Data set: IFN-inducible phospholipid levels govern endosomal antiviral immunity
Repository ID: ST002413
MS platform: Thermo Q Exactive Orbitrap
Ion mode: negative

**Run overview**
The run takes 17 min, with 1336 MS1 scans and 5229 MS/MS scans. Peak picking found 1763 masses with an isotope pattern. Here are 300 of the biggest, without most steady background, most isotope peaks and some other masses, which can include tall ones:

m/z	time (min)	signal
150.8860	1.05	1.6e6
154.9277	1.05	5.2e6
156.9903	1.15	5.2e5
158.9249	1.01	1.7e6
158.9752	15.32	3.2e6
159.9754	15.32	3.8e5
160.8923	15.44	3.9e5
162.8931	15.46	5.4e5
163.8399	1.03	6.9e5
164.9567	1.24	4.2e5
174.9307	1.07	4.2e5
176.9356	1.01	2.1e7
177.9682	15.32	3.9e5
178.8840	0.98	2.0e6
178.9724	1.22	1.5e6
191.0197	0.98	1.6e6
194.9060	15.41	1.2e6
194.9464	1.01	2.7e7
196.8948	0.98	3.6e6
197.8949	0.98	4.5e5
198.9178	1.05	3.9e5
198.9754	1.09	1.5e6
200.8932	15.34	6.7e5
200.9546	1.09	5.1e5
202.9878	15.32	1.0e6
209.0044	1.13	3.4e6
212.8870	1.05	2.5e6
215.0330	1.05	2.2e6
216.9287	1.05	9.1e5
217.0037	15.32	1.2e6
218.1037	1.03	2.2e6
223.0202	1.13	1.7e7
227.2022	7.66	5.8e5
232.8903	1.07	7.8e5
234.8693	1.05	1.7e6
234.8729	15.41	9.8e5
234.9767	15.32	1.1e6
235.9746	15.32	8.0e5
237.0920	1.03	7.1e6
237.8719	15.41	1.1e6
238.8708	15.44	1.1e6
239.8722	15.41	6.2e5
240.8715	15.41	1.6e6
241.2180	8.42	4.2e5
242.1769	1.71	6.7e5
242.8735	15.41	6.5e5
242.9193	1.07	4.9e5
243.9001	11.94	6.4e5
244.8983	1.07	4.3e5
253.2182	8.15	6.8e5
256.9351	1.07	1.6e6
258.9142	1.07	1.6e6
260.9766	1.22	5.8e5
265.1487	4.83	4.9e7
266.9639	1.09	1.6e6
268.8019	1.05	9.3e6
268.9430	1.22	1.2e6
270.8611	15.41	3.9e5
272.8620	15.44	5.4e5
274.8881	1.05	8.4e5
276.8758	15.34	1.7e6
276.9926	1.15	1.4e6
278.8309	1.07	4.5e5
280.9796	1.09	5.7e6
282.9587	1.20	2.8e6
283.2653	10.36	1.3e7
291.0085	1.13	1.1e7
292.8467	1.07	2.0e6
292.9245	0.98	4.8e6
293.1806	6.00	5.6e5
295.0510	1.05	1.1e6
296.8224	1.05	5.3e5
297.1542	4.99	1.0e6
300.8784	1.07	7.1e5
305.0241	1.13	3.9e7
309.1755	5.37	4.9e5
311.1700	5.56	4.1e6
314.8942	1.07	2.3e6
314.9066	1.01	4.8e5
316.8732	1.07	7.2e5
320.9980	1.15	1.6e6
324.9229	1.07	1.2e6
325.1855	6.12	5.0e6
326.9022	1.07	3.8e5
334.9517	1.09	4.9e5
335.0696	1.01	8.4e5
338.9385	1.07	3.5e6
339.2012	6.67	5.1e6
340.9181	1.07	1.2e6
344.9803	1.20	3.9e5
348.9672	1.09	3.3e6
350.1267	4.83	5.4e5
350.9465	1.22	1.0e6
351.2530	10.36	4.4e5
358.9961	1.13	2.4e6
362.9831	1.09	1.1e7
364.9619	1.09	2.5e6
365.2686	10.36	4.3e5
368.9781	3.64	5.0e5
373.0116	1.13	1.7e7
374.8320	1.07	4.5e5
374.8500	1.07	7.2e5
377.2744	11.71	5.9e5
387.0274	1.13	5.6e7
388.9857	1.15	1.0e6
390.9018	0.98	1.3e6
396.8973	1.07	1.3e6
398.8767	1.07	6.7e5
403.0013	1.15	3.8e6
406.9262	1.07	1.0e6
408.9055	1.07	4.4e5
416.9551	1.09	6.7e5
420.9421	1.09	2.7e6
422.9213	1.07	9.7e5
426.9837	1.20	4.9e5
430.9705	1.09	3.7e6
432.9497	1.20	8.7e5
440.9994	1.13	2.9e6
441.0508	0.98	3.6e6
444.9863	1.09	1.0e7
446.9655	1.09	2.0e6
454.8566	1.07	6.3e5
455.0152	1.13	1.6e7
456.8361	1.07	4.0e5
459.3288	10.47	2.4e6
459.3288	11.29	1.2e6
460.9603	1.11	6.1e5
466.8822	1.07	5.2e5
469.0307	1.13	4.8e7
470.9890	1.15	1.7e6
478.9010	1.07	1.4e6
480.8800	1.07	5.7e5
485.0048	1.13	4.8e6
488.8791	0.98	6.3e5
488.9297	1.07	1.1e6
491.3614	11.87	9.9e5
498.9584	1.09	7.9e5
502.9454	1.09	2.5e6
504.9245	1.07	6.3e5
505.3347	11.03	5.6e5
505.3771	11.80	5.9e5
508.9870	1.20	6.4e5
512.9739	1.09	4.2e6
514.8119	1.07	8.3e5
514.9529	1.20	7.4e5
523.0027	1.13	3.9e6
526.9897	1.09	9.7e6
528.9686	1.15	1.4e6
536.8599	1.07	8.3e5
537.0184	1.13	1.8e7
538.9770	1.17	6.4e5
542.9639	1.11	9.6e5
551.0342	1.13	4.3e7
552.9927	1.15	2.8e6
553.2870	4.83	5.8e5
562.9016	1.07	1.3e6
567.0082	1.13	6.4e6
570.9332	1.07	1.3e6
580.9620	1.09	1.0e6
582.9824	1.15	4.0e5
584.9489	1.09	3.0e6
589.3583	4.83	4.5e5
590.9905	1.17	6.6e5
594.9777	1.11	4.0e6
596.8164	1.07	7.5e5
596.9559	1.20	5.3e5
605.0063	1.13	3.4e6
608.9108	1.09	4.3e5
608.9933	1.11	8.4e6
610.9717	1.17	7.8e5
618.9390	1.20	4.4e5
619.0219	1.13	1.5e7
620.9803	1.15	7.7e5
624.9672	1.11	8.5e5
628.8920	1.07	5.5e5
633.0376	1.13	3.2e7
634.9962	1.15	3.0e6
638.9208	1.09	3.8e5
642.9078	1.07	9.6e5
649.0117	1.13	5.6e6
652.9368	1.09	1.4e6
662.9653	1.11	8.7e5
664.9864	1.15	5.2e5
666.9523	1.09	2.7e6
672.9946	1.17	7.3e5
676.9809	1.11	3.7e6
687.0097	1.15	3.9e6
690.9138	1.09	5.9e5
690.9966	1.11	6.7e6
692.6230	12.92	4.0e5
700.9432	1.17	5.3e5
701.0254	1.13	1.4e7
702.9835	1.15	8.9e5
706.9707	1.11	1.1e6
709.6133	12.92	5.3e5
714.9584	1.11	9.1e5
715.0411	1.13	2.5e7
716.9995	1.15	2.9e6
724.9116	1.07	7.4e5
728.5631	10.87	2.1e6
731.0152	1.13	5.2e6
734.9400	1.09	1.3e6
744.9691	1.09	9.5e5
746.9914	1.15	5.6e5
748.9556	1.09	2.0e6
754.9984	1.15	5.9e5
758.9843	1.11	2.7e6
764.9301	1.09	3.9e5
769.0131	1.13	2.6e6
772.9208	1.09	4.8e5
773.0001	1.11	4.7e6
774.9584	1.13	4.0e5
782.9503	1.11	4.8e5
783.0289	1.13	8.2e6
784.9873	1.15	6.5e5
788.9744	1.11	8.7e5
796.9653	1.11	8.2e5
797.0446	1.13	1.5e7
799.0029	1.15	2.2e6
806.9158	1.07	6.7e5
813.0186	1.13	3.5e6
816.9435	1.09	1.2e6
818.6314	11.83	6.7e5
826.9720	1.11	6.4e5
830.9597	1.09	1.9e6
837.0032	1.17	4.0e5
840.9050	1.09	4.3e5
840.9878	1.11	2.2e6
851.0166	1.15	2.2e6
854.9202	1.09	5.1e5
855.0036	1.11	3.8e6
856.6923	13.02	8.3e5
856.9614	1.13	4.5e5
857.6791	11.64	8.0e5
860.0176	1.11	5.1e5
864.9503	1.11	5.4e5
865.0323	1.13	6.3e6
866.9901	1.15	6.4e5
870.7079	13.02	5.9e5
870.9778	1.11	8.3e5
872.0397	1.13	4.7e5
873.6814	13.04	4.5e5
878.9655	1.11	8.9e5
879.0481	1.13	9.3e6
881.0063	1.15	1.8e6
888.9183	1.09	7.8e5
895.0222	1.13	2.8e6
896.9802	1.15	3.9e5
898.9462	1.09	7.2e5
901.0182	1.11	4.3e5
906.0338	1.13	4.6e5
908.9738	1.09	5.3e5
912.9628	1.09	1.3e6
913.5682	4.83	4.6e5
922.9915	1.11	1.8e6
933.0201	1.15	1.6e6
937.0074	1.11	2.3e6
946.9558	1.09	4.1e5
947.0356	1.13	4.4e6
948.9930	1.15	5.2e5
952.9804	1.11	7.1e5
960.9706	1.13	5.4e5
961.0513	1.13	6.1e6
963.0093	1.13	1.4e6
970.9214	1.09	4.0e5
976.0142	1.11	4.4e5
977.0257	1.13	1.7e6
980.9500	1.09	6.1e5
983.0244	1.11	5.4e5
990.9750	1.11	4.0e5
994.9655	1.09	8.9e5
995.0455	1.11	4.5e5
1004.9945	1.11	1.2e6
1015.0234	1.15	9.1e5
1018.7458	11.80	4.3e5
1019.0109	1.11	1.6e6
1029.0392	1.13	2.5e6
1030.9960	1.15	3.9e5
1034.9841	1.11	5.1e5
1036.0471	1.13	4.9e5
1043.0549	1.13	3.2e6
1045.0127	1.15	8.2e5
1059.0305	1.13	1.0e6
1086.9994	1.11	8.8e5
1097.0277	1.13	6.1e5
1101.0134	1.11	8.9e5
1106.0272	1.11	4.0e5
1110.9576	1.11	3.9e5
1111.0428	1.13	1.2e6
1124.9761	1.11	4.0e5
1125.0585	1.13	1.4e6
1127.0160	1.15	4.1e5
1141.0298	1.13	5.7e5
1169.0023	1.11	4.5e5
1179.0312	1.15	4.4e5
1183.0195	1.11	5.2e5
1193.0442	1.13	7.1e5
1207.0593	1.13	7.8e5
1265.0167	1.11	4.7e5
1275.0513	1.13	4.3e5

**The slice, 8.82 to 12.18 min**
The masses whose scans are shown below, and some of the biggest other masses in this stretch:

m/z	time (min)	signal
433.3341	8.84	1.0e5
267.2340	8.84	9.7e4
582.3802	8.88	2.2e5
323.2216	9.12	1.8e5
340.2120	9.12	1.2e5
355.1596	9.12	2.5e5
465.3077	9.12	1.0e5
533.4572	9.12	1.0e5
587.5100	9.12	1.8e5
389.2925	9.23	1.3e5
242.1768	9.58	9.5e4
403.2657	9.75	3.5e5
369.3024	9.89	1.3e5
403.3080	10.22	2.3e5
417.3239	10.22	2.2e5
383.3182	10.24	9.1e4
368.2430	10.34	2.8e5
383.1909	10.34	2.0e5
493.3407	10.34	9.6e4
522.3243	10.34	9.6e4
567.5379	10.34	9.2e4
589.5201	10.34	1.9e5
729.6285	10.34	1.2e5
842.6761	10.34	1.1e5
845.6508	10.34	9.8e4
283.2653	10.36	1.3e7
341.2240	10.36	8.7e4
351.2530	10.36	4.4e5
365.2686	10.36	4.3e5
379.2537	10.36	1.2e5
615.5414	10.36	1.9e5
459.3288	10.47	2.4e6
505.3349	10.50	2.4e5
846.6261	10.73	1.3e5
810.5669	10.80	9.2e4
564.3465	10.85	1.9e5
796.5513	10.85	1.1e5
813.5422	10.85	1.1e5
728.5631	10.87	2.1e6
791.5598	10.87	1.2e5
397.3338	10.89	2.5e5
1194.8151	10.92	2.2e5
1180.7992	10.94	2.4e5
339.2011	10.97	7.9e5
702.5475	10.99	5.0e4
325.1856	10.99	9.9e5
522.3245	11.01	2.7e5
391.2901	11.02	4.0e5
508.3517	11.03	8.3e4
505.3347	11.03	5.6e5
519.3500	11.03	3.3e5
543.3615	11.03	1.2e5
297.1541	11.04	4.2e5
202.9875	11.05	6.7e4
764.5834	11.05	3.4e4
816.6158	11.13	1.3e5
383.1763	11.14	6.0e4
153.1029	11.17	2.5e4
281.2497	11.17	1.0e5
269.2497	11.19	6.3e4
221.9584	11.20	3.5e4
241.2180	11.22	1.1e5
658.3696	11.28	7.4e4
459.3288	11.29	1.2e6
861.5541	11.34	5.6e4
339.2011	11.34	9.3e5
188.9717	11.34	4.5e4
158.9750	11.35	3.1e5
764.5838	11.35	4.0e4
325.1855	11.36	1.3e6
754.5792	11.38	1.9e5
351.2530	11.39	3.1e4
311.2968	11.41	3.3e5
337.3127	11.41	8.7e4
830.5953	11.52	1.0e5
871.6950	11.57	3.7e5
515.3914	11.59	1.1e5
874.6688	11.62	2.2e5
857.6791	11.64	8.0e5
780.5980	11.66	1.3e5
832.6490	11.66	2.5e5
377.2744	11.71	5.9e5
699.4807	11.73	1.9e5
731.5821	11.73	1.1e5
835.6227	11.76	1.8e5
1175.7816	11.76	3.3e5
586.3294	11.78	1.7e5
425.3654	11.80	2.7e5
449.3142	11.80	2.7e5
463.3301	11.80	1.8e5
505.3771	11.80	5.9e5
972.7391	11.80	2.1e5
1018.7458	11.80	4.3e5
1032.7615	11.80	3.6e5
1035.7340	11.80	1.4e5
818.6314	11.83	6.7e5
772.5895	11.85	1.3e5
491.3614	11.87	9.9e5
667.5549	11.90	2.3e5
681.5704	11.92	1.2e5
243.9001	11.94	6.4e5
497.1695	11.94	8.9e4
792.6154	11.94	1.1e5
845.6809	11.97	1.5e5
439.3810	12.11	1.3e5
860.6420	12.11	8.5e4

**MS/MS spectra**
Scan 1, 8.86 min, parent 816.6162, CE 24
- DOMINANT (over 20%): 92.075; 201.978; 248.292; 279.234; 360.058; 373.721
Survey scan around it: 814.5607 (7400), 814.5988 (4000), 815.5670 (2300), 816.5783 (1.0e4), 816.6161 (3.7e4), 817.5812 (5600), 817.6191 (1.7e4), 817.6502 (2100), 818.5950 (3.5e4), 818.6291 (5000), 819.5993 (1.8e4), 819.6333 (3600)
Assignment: Likely formula C44H86NO7P ([M+HCOO]-, ion C45H87NO9P-). (p = 0.90). Likely class: Glycerophospholipids. This scan alone may not settle the call.
Assigned peaks: 279.234 C18H31O2- | 201.978 C2H5NO8P-

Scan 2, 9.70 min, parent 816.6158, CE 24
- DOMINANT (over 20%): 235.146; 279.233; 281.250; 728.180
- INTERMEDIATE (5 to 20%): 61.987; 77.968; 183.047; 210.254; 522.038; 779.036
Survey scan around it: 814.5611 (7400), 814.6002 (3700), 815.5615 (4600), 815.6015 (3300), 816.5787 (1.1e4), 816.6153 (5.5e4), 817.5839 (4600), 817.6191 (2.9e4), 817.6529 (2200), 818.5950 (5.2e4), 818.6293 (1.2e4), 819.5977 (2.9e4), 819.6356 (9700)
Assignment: Ion formula probably C45H87NO9P-. (p = 0.52).
Assigned peaks: 281.250 C18H33O2- | 279.233 C18H31O2- | 235.146 C11H24O3P- | 183.047 C12H7O2-

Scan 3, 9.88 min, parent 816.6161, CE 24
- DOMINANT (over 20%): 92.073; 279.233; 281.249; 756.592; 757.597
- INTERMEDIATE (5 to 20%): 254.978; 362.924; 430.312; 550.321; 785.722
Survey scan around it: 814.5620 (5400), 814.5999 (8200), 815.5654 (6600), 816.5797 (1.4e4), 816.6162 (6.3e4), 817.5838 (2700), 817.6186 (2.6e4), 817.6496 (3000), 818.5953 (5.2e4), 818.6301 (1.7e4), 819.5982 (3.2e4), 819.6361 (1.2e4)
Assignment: Likely formula C44H86NO7P ([M+HCOO]-, ion C45H87NO9P-). (p = 0.90). Likely class: Glycerophospholipids.
Assigned peaks: 756.592 C43H83NO7P- | 550.321 C26H49NO9P- | 281.249 C18H33O2- | 279.233 C18H31O2- | 92.073 C3H10NO2-

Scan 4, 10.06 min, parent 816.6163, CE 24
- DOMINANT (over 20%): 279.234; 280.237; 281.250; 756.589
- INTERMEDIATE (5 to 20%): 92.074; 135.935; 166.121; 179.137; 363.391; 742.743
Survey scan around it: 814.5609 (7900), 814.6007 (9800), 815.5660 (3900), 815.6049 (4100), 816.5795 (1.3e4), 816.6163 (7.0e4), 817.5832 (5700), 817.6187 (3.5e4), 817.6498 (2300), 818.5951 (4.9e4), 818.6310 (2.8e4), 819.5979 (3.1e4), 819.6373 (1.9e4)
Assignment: Likely formula C44H86NO7P ([M+HCOO]-, ion C45H87NO9P-). (p = 0.92). Likely class: Glycerophospholipids.
Assigned peaks: 756.589 C43H83NO7P- | 281.250 C18H33O2- | 279.234 C18H31O2-

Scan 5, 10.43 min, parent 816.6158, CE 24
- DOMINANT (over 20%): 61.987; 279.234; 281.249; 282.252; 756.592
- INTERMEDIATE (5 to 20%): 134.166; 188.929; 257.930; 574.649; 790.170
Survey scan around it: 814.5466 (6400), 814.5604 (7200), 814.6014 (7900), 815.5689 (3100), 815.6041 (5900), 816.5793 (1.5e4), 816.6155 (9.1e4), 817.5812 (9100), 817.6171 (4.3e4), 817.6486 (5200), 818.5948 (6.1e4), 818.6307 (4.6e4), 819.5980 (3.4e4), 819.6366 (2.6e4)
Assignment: The ion is C45H87NO9P-. (p = 0.96). Likely class: Glycerophospholipids.
Assigned peaks: 756.592 C43H83NO7P- | 281.249 C18H33O2- | 279.234 C18H31O2-

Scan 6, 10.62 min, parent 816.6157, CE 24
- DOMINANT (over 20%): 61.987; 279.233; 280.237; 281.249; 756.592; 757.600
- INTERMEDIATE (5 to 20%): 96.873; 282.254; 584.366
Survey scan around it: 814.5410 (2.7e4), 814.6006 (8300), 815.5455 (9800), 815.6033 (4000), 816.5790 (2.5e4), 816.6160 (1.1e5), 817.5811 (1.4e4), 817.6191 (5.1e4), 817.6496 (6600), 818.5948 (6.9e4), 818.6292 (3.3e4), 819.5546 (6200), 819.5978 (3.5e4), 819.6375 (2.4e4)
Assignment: The ion is C45H87NO9P-. (p = 0.96). Likely class: Glycerophospholipids.
Assigned peaks: 756.592 C43H83NO7P- | 281.249 C18H33O2- | 279.233 C18H31O2-

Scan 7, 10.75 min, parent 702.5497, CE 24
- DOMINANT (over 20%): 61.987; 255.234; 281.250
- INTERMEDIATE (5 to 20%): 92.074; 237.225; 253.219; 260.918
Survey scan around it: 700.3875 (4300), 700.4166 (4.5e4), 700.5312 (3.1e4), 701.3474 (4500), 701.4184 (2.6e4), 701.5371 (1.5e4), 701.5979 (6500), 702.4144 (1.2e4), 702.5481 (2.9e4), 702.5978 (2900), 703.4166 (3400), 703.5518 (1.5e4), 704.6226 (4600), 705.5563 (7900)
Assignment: Ion formula probably C39H77NO7P-. (p = 0.83). Likely class: Glycerophospholipids.
Assigned peaks: 281.250 C18H33O2- | 255.234 C16H31O2- | 253.219 C16H29O2-

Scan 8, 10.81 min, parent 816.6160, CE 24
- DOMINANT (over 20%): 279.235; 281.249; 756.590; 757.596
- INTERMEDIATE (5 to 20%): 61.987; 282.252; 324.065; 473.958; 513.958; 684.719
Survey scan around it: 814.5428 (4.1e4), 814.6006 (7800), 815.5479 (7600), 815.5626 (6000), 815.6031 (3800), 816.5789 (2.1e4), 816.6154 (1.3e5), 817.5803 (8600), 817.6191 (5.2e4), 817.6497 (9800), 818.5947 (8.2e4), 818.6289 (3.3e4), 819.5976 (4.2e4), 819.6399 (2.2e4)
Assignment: The ion is C45H87NO9P-. (p = 0.96). Likely class: Glycerophospholipids.
Assigned peaks: 756.590 C43H83NO7P- | 281.249 C18H33O2- | 279.235 C18H31O2-

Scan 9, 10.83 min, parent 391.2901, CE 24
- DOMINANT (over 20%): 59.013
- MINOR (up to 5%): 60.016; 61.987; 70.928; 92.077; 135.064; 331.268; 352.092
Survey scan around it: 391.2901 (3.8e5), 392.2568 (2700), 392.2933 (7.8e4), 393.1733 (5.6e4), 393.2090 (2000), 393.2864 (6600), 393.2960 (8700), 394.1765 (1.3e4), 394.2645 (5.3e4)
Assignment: Candidate ion formulas, none certain: C21H43O4S-, score 0.32.

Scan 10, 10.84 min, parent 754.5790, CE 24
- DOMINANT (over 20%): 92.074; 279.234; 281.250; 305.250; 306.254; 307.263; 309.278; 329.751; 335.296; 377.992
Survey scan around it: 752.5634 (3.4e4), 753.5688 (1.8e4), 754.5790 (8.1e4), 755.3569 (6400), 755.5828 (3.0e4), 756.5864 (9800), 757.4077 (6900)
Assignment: Likely formula C43H82NO7P ([M-H]-, ion C43H81NO7P-). (p = 0.79). Likely class: Glycerophospholipids.
Assigned peaks: 335.296 C22H39O2- | 309.278 C20H37O2- | 307.263 C20H35O2- | 305.250 C20H33O2- | 281.250 C18H33O2- | 279.234 C18H31O2-

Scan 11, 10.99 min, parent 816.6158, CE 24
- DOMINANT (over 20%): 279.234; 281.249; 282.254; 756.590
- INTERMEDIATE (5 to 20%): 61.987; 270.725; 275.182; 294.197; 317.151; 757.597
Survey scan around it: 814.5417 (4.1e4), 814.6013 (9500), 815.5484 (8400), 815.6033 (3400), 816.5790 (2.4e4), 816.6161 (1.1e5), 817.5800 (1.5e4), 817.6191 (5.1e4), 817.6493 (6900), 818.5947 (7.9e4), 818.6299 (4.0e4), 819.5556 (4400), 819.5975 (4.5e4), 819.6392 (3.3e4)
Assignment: The ion is C45H87NO9P-. (p = 0.96). Likely class: Glycerophospholipids.
Assigned peaks: 756.590 C43H83NO7P- | 317.151 C15H26O5P- | 281.249 C18H33O2- | 279.234 C18H31O2- | 275.182 C21H23-

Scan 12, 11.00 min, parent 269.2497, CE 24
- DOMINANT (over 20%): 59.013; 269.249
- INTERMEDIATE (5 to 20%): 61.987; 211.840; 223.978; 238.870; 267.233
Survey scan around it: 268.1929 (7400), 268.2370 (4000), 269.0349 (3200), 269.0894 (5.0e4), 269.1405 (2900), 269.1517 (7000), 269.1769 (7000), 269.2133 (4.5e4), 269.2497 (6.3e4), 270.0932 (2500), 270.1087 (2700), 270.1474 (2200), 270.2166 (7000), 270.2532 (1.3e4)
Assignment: The ion is C17H33O2-. (p = 0.98).
Assigned peaks: 269.249 precursor | 59.013 C2H3O2-

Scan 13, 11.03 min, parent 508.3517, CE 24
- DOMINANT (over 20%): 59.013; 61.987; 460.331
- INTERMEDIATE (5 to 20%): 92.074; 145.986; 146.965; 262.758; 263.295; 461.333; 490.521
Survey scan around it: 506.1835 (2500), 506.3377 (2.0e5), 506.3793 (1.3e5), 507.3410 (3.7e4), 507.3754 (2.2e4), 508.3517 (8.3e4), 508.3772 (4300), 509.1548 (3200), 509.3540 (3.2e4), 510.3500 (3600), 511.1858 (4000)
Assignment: Candidate ion formulas, none certain: C25H50NO9-, score 0.22.

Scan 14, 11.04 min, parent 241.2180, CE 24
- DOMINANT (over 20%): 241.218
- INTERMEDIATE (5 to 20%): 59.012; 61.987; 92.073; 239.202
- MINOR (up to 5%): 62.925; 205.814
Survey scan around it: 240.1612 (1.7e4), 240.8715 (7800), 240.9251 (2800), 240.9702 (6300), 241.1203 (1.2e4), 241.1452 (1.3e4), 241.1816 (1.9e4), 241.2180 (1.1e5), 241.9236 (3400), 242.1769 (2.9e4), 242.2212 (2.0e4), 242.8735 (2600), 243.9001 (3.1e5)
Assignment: Ion formula probably C15H29O2-. This scan alone may not settle the call.

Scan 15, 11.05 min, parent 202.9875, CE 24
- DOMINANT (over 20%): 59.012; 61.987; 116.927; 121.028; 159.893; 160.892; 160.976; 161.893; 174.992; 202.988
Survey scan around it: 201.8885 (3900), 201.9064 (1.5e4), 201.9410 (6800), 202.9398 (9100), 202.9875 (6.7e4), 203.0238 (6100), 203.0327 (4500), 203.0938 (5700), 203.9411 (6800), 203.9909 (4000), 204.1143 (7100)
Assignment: Likely inorganic or metal-containing ion. This scan alone may not settle the call. (p = 0.78)

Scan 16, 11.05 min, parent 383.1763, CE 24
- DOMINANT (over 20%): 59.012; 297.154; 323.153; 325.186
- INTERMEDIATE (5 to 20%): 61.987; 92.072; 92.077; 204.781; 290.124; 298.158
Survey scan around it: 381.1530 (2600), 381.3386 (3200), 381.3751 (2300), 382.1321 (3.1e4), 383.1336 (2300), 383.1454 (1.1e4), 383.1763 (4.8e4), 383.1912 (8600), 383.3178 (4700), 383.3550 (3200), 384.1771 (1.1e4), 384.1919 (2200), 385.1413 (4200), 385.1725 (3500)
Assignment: Candidate ion formulas, none certain: C17H27N4O4S-, score 0.21. Mass differences fit C2H4O2 to 323.153.

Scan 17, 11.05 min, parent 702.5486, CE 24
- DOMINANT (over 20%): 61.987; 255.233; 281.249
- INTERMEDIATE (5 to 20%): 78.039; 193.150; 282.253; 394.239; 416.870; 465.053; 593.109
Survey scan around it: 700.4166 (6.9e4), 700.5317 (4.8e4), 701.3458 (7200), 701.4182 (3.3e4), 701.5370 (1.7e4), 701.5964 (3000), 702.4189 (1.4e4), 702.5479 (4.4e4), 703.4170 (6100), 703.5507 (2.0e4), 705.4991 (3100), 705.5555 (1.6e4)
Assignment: Ion formula probably C39H77NO7P-. (p = 0.83). Likely class: Glycerophospholipids.
Assigned peaks: 394.239 C18H37NO6P- | 281.249 C18H33O2- | 255.233 C16H31O2-

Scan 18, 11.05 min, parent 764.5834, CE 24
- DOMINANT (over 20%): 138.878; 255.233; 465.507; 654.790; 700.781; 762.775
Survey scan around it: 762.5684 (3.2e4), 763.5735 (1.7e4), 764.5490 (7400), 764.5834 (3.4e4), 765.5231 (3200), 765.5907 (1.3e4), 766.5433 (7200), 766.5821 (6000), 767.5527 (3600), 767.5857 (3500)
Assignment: A weak lead: PC O-32:0, C40H82NO7P, [M+HCOO]-. (p = 0.52).
Assigned peaks: 465.507 C32H65O- | 255.233 C16H31O2-

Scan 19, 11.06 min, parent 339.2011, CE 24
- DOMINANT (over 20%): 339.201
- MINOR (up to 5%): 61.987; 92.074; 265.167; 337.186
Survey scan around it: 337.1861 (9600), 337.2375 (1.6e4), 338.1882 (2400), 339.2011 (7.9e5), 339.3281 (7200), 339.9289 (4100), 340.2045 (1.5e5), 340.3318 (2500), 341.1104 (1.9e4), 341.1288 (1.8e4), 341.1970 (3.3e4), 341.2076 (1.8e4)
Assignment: Ion formula probably C19H31O3S-. This scan alone may not settle the call.

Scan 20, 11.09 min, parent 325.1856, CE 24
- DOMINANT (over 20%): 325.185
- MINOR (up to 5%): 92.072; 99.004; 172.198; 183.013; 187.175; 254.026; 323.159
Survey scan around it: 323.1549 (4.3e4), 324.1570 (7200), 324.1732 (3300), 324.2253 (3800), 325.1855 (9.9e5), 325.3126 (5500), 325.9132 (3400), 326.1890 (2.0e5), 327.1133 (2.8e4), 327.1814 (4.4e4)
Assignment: The ion is C18H29O3S-. This scan alone may not settle the call.

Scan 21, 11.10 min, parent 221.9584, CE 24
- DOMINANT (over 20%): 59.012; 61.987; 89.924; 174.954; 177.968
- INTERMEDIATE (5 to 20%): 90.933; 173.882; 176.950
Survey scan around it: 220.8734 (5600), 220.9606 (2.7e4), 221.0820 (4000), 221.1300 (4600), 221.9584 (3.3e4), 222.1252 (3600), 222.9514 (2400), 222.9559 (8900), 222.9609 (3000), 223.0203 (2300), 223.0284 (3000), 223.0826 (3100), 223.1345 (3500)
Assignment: Likely inorganic or metal-containing ion. (p = 0.80)

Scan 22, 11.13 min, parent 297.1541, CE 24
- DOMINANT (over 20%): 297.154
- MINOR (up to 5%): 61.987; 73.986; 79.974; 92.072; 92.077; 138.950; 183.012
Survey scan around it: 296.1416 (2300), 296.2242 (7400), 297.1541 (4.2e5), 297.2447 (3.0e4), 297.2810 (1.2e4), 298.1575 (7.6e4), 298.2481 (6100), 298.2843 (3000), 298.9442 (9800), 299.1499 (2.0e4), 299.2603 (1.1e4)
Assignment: The ion is C16H25O3S-. This scan alone may not settle the call.

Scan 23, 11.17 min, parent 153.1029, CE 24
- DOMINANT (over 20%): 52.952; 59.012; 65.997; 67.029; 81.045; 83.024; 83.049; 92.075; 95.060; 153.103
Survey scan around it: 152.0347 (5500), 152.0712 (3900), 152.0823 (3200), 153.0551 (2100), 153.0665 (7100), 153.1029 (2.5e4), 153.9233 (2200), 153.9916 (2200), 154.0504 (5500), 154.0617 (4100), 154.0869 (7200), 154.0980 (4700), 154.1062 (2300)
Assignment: No confident match or formula.

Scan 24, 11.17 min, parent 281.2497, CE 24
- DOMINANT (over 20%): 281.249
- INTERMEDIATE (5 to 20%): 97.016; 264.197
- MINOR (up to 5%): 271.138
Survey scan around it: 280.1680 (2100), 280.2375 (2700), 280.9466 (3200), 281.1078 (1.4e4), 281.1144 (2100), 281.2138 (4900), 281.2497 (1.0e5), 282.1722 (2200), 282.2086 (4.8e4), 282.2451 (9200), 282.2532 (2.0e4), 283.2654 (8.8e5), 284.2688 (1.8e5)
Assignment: Ion formula probably C18H33O2-. This scan alone may not settle the call.

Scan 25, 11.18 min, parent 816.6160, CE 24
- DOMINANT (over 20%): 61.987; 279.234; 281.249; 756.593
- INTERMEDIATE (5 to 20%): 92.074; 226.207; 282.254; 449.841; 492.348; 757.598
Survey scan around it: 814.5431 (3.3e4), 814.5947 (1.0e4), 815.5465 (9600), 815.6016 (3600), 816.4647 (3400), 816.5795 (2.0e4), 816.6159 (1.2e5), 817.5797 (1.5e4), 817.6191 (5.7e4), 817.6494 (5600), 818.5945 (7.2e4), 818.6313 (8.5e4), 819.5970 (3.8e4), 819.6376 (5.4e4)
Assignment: The ion is C45H87NO9P-. (p = 0.96). Likely class: Glycerophospholipids.
Assigned peaks: 756.593 C43H83NO7P- | 492.348 C25H51NO6P- | 281.249 C18H33O2- | 279.234 C18H31O2-

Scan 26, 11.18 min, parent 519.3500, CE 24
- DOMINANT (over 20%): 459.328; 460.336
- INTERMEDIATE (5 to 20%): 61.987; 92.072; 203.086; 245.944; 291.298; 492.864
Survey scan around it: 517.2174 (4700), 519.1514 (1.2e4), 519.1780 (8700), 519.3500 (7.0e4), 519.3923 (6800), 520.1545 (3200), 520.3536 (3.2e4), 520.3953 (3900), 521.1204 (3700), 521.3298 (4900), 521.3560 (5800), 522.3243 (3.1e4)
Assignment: Mass differences fit C2H4O2 to 459.328.

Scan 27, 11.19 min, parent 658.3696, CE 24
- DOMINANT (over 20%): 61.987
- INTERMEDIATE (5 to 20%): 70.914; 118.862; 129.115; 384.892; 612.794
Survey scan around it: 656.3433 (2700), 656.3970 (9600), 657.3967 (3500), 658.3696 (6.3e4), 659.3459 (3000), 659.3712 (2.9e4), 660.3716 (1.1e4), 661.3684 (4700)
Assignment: Candidate ion formulas, none certain: C29H56NO15-, score 0.11.

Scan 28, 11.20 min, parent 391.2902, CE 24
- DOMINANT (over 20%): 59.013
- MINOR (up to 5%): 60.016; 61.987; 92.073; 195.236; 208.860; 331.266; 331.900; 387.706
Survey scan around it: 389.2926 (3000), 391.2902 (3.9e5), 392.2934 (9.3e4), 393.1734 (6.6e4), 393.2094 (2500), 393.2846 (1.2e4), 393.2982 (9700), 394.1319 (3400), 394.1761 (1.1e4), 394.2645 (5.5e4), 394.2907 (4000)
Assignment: Candidate ion formulas, none certain: C21H43O4S-, score 0.24.

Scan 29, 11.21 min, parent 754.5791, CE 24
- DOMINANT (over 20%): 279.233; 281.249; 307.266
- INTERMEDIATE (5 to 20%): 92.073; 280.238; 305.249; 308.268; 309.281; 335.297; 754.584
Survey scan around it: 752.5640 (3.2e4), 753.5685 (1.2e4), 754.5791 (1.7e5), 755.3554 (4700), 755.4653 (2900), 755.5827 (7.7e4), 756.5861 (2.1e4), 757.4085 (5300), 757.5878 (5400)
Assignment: Ion formula probably C43H81NO7P-. (p = 0.70).
Assigned peaks: 754.584 precursor | 335.297 C22H39O2- | 309.281 C20H37O2- | 307.266 C20H35O2- | 305.249 C20H33O2- | 281.249 C18H33O2- | 279.233 C18H31O2- | 92.073 C3H10NO2-

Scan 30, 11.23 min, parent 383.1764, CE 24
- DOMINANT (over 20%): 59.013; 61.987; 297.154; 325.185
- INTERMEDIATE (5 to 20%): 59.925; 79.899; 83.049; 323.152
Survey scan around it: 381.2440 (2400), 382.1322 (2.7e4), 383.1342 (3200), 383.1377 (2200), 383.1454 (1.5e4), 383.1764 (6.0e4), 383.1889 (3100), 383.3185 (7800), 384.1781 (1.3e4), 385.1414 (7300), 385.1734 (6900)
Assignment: Candidate ion formulas, none certain: C22H24FN2O3-, score 0.17.

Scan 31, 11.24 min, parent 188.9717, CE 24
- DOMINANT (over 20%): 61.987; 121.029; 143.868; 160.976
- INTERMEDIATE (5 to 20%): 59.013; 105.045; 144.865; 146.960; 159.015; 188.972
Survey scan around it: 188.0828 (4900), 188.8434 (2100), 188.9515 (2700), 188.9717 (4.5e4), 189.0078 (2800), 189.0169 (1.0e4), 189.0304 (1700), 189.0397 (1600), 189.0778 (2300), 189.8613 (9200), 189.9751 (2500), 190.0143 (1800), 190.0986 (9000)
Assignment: Mass differences fit CO to 160.976, C2H2O to 146.960.

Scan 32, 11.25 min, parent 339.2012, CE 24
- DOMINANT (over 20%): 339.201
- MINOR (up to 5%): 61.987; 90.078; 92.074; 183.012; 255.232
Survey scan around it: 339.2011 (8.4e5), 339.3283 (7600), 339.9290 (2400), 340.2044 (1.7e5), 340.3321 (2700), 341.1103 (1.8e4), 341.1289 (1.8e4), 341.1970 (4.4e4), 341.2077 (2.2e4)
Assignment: Ion formula probably C19H31O3S-.

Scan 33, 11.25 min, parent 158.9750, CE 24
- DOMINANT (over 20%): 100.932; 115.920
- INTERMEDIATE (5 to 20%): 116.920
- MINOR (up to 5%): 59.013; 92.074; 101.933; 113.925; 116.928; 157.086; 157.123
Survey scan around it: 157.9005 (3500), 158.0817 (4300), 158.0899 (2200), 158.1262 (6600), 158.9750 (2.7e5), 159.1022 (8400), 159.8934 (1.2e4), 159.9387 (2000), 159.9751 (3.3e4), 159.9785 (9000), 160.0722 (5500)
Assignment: Likely inorganic or metal-containing ion. (p = 0.80)

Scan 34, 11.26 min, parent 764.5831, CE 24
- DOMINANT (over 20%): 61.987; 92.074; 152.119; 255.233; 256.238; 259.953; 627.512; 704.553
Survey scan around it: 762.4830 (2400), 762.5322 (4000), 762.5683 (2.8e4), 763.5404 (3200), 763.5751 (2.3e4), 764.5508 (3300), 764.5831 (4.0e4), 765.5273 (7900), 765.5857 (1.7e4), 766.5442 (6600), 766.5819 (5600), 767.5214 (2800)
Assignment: Ion formula probably C41H83NO9P-.

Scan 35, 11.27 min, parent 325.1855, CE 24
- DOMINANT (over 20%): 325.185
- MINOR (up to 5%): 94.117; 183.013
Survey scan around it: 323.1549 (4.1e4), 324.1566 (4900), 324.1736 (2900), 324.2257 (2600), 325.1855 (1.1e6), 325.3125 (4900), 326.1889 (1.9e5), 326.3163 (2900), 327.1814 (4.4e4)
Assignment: Likely formula C18H30O3S ([M-H]-, ion C18H29O3S-). This scan alone may not settle the call. (p = 0.87).
Assigned peaks: 325.185 precursor | 183.013 C8H7O3S-
Ranked candidates for C18H30O3S [M-H]-: 0.21 Dodecylbenzenesulfonic acid, CCCCCCCCCCCCc1ccc(S(=O)(=O)O)cc1 | 0.11 4-dodecan-3-ylbenzenesulfonic acid, CCCCCCCCCC(CC)c1ccc(S(=O)(=O)O)cc1 | 0.09 2-dodecylbenzenesulfonic acid, CCCCCCCCCCCCc1ccccc1S(=O)(=O)O | 0.08 3-dodecylbenzenesulfonic acid, CCCCCCCCCCCCc1cccc(S(=O)(=O)O)c1 | 0.06 4-dodecan-2-ylbenzenesulfonic acid, CCCCCCCCCCC(C)c1ccc(S(=O)(=O)O)cc1 | 0.45 other

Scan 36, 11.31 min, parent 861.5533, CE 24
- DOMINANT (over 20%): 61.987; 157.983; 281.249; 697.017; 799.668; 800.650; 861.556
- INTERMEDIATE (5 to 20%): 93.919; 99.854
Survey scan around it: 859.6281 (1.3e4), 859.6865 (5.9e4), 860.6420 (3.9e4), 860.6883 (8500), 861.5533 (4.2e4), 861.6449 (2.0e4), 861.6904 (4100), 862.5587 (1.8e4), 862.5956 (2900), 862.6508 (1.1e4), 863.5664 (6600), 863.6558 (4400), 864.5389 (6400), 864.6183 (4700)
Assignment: Ion formula probably C45H82O13P-. This scan alone may not settle the call. Much of the strong signal is not assigned to this ion.

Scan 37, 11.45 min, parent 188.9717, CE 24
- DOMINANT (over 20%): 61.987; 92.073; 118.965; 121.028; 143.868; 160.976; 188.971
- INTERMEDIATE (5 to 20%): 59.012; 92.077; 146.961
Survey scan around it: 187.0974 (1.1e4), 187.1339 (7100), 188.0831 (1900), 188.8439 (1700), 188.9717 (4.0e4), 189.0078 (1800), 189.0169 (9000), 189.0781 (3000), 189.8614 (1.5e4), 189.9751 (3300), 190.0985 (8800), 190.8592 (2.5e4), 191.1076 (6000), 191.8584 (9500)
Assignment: Mass differences fit CO to 160.976, C2H2O to 146.961.

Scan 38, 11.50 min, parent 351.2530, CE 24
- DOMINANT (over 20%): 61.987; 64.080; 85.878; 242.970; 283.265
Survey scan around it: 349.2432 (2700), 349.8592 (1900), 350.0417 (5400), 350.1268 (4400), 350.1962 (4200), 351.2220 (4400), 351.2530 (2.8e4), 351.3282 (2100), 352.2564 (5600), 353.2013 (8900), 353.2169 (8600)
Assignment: Ion formula probably C19H36NaO4-. This ion alone may not settle the call. Much of the strong signal is not assigned to this ion.

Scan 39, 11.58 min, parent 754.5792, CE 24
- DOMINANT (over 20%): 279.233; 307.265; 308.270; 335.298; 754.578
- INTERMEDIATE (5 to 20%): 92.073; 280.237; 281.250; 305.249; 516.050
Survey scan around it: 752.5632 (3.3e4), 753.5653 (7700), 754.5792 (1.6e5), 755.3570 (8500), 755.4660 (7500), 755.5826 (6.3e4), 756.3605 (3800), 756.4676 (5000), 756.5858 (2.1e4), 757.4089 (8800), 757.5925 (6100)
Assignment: Ion formula probably C43H81NO7P-. (p = 0.70).
Assigned peaks: 754.578 precursor | 335.298 C22H39O2- | 307.265 C20H35O2- | 305.249 C20H33O2- | 281.250 C18H33O2- | 279.233 C18H31O2- | 92.073 C3H10NO2-

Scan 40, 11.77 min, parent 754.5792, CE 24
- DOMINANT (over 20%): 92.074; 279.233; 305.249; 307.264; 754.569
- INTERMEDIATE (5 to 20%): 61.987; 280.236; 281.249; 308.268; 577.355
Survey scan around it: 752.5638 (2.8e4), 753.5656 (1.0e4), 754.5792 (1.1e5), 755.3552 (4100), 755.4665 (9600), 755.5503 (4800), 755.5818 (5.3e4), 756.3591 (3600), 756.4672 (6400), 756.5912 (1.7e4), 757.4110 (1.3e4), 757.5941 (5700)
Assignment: Ion formula probably C43H81NO7P-. (p = 0.70).
Assigned peaks: 754.569 precursor | 307.264 C20H35O2- | 305.249 C20H33O2- | 281.249 C18H33O2- | 279.233 C18H31O2-

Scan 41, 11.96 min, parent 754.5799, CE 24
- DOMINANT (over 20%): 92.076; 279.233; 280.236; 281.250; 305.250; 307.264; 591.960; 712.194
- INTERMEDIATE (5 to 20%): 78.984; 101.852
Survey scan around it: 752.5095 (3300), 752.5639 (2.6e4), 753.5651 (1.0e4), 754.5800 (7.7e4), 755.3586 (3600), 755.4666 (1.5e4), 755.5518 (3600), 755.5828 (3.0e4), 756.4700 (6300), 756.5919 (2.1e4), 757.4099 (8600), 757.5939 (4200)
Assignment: Ion formula probably C43H81NO7P-. (p = 0.70).
Assigned peaks: 307.264 C20H35O2- | 305.250 C20H33O2- | 281.250 C18H33O2- | 279.233 C18H31O2-

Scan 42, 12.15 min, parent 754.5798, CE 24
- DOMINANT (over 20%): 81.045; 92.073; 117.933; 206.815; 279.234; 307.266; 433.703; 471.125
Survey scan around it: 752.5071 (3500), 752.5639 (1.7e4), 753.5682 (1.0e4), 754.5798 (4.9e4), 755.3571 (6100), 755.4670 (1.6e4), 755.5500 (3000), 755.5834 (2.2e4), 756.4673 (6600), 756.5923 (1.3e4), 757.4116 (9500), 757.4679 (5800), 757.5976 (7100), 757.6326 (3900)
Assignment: Ion formula probably C43H81NO7P-. This ion alone may not settle the call. (p = 0.62).
Assigned peaks: 307.266 C20H35O2- | 279.234 C18H31O2- | 92.073 C3H10NO2-

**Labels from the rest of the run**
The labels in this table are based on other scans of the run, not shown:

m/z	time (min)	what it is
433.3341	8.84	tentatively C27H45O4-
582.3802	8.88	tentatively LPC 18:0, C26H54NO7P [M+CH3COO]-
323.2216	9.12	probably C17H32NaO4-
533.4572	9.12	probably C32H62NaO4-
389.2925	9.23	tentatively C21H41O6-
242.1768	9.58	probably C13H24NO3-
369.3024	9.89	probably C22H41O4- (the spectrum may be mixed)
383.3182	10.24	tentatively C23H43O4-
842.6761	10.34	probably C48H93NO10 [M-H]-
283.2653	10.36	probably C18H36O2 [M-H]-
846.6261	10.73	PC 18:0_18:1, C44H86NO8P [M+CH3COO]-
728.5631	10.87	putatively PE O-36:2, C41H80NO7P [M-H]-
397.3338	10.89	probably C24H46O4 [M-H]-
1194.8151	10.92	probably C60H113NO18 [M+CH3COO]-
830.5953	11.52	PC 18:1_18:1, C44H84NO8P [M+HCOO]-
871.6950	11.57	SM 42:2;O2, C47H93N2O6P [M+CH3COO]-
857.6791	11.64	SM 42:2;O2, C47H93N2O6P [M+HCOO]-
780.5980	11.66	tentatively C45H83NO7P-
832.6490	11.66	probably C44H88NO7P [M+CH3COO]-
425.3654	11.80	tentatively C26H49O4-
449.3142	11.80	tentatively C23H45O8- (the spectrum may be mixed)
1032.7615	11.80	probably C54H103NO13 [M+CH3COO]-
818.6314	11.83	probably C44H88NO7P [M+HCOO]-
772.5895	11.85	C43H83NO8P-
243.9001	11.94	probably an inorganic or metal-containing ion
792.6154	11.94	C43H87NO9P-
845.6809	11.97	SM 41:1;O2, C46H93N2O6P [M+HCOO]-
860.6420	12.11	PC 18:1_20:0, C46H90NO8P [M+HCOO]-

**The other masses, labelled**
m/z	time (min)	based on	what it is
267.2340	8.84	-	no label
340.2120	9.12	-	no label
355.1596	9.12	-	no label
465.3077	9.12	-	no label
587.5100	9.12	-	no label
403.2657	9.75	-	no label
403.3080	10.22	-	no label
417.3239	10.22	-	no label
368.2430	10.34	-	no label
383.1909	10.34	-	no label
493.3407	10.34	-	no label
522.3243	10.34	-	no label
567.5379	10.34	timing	probably [2M-H]- of the molecule that gives 283.2653 (C18H36O2)
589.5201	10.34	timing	probably [2M+Na-2H]- of the molecule that gives 283.2653 (C18H36O2)
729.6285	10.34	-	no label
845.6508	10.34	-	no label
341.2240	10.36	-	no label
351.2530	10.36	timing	probably [M-H+HCOONa]- of the molecule that gives 283.2653 (C18H36O2)
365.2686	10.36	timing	probably [M-H+CH3COONa]- of the molecule that gives 283.2653 (C18H36O2)
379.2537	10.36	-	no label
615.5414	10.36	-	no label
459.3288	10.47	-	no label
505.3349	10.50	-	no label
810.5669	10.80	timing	probably [M-H+CH3COONa]- of the molecule that gives 728.5631 (putatively PE O-36:2)
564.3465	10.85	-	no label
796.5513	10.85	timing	probably [M-H+HCOONa]- of the molecule that gives 728.5631 (putatively PE O-36:2)
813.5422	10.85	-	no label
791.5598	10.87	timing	probably [M+NO3]- of the molecule that gives 728.5631 (putatively PE O-36:2)
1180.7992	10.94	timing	probably [M+HCOO]- of the molecule that gives 1194.8151 (C60H113NO18)
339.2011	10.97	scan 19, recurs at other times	tentatively C19H31O3S- (perhaps background, or a peak's tail)
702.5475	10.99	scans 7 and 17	tentatively C39H77NO7P-
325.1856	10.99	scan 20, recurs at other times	probably C18H29O3S- (perhaps background, or a peak's tail)
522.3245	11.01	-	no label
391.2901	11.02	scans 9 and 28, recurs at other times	no label (perhaps background, or a peak's tail)
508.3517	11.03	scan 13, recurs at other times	no label (perhaps background, or a peak's tail)
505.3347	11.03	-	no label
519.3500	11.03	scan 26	no label
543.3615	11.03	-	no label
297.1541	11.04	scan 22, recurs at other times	probably C16H25O3S- (perhaps background, or a peak's tail)
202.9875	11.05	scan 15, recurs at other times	probably an inorganic or metal-containing ion (perhaps background, or a peak's tail)
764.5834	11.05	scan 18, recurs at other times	tentatively PC O-32:0, C40H82NO7P [M+HCOO]- (perhaps background, or a peak's tail)
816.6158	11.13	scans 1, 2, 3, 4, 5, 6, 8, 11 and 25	probably C44H86NO7P [M+HCOO]-
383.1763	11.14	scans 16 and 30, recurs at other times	no label (perhaps background, or a peak's tail)
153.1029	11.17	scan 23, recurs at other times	no label (perhaps background, or a peak's tail)
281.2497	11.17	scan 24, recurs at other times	tentatively C18H33O2- (perhaps background, or a peak's tail)
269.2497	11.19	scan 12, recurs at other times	C17H33O2- (perhaps background, or a peak's tail)
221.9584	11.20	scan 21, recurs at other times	probably an inorganic or metal-containing ion (perhaps background, or a peak's tail)
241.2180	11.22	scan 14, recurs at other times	tentatively C15H29O2- (perhaps background, or a peak's tail)
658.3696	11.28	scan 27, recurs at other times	no label (perhaps background, or a peak's tail)
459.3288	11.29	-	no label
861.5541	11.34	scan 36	tentatively C45H82O13P- (the spectrum may be mixed)
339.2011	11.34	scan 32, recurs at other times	tentatively C19H31O3S- (perhaps background, or a peak's tail)
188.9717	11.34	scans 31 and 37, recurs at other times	no label (perhaps background, or a peak's tail)
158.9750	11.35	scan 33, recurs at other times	probably an inorganic or metal-containing ion (perhaps background, or a peak's tail)
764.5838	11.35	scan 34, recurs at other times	tentatively C41H83NO9P- (perhaps background, or a peak's tail)
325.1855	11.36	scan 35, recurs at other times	probably C18H30O3S [M-H]- (perhaps background, or a peak's tail)
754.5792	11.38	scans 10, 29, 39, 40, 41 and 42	probably C43H82NO7P [M-H]-
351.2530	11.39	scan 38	tentatively C19H36NaO4- (the spectrum may be mixed)
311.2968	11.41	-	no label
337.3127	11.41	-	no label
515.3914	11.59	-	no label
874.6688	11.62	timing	probably [M+NO3]- of the molecule that gives 857.6791 (SM 42:2;O2)
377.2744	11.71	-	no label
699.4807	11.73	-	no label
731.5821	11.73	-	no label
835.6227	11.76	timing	probably [M+NO3]- of the molecule that gives 818.6314 (C44H88NO7P)
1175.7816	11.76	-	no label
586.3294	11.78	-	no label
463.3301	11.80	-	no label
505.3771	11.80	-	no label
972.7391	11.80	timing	probably [M-H]- of the molecule that gives 1032.7615 (C54H103NO13)
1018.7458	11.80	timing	probably [M+HCOO]- of the molecule that gives 1032.7615 (C54H103NO13)
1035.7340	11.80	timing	probably [M+NO3]- of the molecule that gives 1032.7615 (C54H103NO13)
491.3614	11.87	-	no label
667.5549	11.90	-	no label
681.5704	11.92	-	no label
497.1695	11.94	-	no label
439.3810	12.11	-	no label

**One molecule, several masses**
- At 10.36 min, 5 masses probably come from one molecule, C18H36O2: 283.2653 [M-H]-, 351.2530 [M-H+HCOONa]-, 365.2686 [M-H+CH3COONa]-, 567.5379 [2M-H]- and 589.5201 [2M+Na-2H]-.
- At 10.87 min, 4 masses probably come from one molecule, putatively PE O-36:2 (C41H80NO7P): 728.5631 [M-H]-, 791.5598 [M+NO3]-, 796.5513 [M-H+HCOONa]- and 810.5669 [M-H+CH3COONa]-.
- At 10.92 min, 2 masses probably come from one molecule, C60H113NO18: 1194.8151 [M+CH3COO]- and 1180.7992 [M+HCOO]-.
- At 11.64 min, 2 masses probably come from one molecule, SM 42:2;O2 (C47H93N2O6P): 857.6791 [M+HCOO]- and 874.6688 [M+NO3]-.
- At 11.80 min, 4 masses probably come from one molecule, C54H103NO13: 1032.7615 [M+CH3COO]-, 972.7391 [M-H]-, 1018.7458 [M+HCOO]- and 1035.7340 [M+NO3]-.
- At 11.83 min, 2 masses probably come from one molecule, C44H88NO7P: 818.6314 [M+HCOO]- and 835.6227 [M+NO3]-.